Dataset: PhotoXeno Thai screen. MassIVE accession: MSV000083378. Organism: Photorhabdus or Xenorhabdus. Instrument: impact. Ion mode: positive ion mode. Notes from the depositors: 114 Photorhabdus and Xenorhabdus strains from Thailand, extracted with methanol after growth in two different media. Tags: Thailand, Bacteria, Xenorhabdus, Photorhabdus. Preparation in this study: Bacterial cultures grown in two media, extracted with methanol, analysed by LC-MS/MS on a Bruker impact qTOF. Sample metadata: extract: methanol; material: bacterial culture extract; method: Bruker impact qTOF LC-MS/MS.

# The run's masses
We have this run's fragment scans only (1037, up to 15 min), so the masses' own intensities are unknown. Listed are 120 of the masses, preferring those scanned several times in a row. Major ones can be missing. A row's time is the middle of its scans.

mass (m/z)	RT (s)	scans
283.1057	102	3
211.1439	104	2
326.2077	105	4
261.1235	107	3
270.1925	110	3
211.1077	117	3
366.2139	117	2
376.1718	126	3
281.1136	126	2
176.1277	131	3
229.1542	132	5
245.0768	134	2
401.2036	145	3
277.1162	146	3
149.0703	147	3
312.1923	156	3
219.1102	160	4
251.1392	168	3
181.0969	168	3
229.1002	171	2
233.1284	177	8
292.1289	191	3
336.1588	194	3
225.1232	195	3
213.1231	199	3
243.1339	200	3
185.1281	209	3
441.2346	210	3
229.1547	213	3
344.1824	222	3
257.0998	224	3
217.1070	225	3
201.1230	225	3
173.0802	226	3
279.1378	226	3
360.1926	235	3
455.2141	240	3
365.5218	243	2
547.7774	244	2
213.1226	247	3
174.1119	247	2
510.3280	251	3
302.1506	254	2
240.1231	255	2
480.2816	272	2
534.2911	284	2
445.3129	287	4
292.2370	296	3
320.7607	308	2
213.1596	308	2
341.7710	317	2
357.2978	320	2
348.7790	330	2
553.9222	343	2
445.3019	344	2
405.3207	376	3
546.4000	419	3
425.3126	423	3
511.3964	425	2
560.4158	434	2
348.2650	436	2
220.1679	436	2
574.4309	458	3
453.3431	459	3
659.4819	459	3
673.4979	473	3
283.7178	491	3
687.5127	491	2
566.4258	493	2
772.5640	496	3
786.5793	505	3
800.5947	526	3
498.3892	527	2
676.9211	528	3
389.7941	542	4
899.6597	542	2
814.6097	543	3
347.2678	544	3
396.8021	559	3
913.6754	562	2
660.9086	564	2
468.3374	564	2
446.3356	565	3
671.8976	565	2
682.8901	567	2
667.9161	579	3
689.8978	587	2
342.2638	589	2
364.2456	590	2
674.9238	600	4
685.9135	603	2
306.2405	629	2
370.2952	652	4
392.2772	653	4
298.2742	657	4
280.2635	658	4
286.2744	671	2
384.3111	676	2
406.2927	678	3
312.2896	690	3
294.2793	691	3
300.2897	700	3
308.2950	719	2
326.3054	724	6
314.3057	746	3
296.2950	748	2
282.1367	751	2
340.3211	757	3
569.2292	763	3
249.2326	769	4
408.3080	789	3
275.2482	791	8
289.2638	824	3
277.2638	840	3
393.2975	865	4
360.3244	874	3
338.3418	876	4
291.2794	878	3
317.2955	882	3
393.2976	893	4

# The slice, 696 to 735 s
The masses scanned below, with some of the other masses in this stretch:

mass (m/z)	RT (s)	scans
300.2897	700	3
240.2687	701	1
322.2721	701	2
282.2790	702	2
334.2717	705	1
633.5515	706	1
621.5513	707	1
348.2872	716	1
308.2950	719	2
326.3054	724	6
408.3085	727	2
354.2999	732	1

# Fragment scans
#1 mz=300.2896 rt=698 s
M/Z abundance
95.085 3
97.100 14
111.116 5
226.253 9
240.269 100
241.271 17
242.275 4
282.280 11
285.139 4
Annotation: Best ion formula, uncertain: C18H38NO2+. A better scan would help confirm this.
Annotated peaks: 97.100 C7H13+ | 111.116 C8H15+ loss of C10H23NO2 | 226.253 C15H32N+ loss of C3H6O2 | 240.269 C16H34N+ loss of C2H4O2 | 282.280 C18H36NO+ loss of H2O

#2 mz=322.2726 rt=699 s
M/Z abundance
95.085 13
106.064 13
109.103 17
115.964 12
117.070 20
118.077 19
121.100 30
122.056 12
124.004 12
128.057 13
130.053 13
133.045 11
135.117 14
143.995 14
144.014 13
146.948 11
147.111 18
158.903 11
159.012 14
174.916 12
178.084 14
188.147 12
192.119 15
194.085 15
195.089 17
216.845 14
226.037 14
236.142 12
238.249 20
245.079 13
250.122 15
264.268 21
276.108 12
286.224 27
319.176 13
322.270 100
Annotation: Composition C18H37NNaO2+; not identified further. Another ion of the same compound would help confirm this. Much of the strong signal is not assigned to this ion.

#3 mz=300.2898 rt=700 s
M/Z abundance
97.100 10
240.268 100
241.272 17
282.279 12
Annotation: Ion C18H38NO2+, likely [M+H]+ of C18H37NO2; structure open.
Annotated peaks: 97.100 C7H13+ | 240.268 C16H34N+ loss of C2H4O2 | 282.279 C18H36NO+ loss of H2O
Possible structures for C18H37NO2 [M+H]+ (probability): N-[(2S,3R)-3-hydroxyhexadecan-2-yl]acetamide, CCCCCCCCCCCCCC(O)C(C)NC(C)=O, p=22% | N-(16-hydroxyhexadecyl)acetamide, CC(=O)NCCCCCCCCCCCCCCCCO, p=18% | N-(2-hydroxyhexadecan-6-yl)acetamide, CCCCCCCCCCC(CCCC(C)O)NC(C)=O, p=3% | something else, p=57%

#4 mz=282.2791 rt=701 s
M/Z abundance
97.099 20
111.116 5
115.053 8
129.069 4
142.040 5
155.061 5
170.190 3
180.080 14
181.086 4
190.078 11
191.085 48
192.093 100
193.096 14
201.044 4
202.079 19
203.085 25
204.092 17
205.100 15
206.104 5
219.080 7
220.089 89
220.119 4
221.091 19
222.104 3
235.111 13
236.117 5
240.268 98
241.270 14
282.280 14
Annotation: Best ion formula, uncertain: C18H36NO+. A better scan would help confirm this. Much of the strong signal is not assigned to this ion.

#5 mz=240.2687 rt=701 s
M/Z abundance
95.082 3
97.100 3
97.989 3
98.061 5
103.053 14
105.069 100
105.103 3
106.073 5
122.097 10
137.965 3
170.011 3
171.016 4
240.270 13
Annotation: Ranked ion formulas (unconfirmed): C16H34N+, score 0.47. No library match.

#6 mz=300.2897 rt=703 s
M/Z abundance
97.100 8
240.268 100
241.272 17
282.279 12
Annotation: Ion C18H38NO2+, likely [M+H]+ of C18H37NO2; structure open.
Annotated peaks: 97.100 C7H13+ | 240.268 C16H34N+ loss of C2H4O2 | 282.279 C18H36NO+ loss of H2O
Possible structures for C18H37NO2 [M+H]+ (probability): N-[(2S,3R)-3-hydroxyhexadecan-2-yl]acetamide, CCCCCCCCCCCCCC(O)C(C)NC(C)=O, p=22% | N-(16-hydroxyhexadecyl)acetamide, CC(=O)NCCCCCCCCCCCCCCCCO, p=18% | N-(2-hydroxyhexadecan-6-yl)acetamide, CCCCCCCCCCC(CCCC(C)O)NC(C)=O, p=3% | something else, p=57%

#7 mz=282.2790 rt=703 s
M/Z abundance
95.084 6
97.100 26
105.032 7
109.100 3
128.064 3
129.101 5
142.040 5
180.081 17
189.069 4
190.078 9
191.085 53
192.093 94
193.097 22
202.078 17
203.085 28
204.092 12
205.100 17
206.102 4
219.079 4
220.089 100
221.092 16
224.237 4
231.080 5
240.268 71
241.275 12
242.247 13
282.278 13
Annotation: Best ion formula, uncertain: C18H36NO+. A better scan would help confirm this. Much of the strong signal is not assigned to this ion.

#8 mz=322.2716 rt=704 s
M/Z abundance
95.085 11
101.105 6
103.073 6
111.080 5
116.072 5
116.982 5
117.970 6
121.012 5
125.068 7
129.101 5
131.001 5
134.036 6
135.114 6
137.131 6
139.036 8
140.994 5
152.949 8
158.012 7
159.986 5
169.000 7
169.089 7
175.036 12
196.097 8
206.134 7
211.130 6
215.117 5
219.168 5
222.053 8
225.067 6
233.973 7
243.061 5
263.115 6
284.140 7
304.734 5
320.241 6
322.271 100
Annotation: Elutes with scan 3, and the two masses fit one molecule, C18H37NO2, as [M+H]+ there and [M+Na]+ here. The ion is then C18H37NNaO2+.

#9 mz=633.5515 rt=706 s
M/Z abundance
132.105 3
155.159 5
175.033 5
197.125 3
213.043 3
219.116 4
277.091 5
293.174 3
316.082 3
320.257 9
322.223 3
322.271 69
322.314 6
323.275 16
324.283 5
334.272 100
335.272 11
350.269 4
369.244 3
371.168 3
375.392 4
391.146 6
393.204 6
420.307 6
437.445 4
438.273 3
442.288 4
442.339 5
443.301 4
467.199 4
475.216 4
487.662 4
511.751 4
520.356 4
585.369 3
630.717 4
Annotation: Best ion formula, uncertain: C37H74N2NaO4+.
Annotated peaks: 324.283 C18H39NNaO2+ | 420.307 C23H43NNaO4+ | 437.445 C28H57N2O+ loss of C9H17NaO3
Possible structures for C37H74N2O4 [M+Na]+ (probability): CCCCCCC(O)CCCCCCCCCCC(=O)NCNC(=O)CCCCCCCCCCC(O)CCCCCC, p=12% | something else, p=88%

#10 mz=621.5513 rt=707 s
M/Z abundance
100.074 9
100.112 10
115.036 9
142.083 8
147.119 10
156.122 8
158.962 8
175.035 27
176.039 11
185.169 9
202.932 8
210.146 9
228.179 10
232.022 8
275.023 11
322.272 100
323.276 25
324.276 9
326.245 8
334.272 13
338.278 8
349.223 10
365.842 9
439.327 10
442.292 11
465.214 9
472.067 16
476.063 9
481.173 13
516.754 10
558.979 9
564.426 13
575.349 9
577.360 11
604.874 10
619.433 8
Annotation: Best ion formula, uncertain: C36H74N2NaO4+. Another ion of the same compound would help confirm this.

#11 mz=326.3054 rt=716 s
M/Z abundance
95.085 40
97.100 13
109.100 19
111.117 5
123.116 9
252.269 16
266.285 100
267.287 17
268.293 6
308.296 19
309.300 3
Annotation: Best ion formula, uncertain: C20H40NO2+.
Annotated peaks: 95.085 C7H11+ | 97.100 C7H13+ | 109.100 C8H13+ | 111.117 C8H15+ | 123.116 C9H15+ | 252.269 C17H34N+ loss of C3H6O2 | 266.285 C18H36N+ loss of C2H4O2 | 308.296 C20H38NO+ loss of H2O

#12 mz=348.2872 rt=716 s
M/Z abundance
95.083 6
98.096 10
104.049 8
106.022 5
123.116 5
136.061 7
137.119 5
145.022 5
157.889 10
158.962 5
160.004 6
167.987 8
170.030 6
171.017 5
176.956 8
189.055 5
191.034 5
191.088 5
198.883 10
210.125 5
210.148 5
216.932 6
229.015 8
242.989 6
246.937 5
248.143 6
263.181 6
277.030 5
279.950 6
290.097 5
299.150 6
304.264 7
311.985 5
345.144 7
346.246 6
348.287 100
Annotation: Best ion formula, uncertain: C22H38NO2+. A better scan would help confirm this.

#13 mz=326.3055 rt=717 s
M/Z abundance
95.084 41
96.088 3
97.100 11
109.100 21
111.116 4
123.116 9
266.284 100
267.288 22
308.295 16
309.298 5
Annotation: Best ion formula, uncertain: C20H40NO2+.
Annotated peaks: 95.084 C7H11+ | 97.100 C7H13+ | 109.100 C8H13+ | 123.116 C9H15+ | 266.284 C18H36N+ loss of C2H4O2 | 308.295 C20H38NO+ loss of H2O

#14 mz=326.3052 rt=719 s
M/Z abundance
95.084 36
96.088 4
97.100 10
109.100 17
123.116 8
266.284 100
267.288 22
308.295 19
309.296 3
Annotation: Best ion formula, uncertain: C20H40NO2+.
Annotated peaks: 95.084 C7H11+ | 97.100 C7H13+ | 109.100 C8H13+ | 123.116 C9H15+ | 266.284 C18H36N+ loss of C2H4O2 | 308.295 C20H38NO+ loss of H2O

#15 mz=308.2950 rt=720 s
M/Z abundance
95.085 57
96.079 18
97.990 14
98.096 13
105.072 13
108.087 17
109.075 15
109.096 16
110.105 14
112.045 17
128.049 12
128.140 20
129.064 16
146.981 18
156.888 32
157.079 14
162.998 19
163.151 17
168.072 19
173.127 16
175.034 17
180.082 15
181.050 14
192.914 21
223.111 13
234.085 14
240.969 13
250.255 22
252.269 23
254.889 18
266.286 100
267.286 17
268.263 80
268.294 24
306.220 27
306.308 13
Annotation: Precursor loses C2H2O to 266.286. Small ions: 98.096 C6H12N+. Formula: undetermined. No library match.

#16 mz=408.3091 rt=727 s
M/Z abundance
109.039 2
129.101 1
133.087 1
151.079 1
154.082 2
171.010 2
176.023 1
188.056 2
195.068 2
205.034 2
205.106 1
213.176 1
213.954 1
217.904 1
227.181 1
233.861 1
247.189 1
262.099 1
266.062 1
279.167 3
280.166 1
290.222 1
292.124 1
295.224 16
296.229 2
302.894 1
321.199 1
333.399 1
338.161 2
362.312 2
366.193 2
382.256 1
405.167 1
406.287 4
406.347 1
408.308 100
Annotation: Best ion formula, uncertain: C22H43NNaO4+. Another ion of the same compound would help confirm this.

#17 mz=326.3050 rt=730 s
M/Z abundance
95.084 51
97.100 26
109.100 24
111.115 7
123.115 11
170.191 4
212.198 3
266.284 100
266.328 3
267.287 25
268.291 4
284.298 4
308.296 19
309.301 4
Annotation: Best ion formula, uncertain: C20H40NO2+.
Annotated peaks: 95.084 C7H11+ | 97.100 C7H13+ | 109.100 C8H13+ | 111.115 C8H15+ | 123.115 C9H15+ | 266.284 C18H36N+ loss of C2H4O2 | 308.296 C20H38NO+ loss of H2O

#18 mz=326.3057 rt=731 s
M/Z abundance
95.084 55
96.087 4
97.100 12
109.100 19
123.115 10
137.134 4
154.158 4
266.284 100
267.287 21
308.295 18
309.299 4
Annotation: Best ion formula, uncertain: C20H40NO2+.
Annotated peaks: 95.084 C7H11+ | 97.100 C7H13+ | 109.100 C8H13+ | 123.115 C9H15+ | 266.284 C18H36N+ loss of C2H4O2 | 308.295 C20H38NO+ loss of H2O

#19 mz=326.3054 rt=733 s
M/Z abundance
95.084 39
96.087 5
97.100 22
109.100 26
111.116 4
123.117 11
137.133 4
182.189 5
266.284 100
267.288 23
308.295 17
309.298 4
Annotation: Best ion formula, uncertain: C20H40NO2+.
Annotated peaks: 95.084 C7H11+ | 97.100 C7H13+ | 109.100 C8H13+ | 123.117 C9H15+ | 137.133 C10H17+ loss of C10H23NO2 | 182.189 C12H24N+ loss of C8H16O2 | 266.284 C18H36N+ loss of C2H4O2 | 308.295 C20H38NO+ loss of H2O

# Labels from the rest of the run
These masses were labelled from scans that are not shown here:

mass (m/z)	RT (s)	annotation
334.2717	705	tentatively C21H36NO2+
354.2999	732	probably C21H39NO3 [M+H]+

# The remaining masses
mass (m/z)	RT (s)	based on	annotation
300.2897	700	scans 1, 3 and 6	probably C18H37NO2 [M+H]+
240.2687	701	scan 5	unlabelled
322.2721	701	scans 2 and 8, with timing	probably [M+Na]+ of the molecule that gives 300.2897 (C18H37NO2)
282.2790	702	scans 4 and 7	tentatively C18H36NO+ (the spectrum may be mixed)
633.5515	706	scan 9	tentatively C37H74N2NaO4+
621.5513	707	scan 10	tentatively C36H74N2NaO4+
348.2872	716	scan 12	tentatively C22H38NO2+
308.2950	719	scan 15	unlabelled
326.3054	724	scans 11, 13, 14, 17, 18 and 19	tentatively C20H40NO2+
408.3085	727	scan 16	tentatively C22H43NNaO4+

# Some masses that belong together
- At 700 s, 2 masses probably come from one molecule, C18H37NO2: 300.2897 [M+H]+ and 322.2721 [M+Na]+.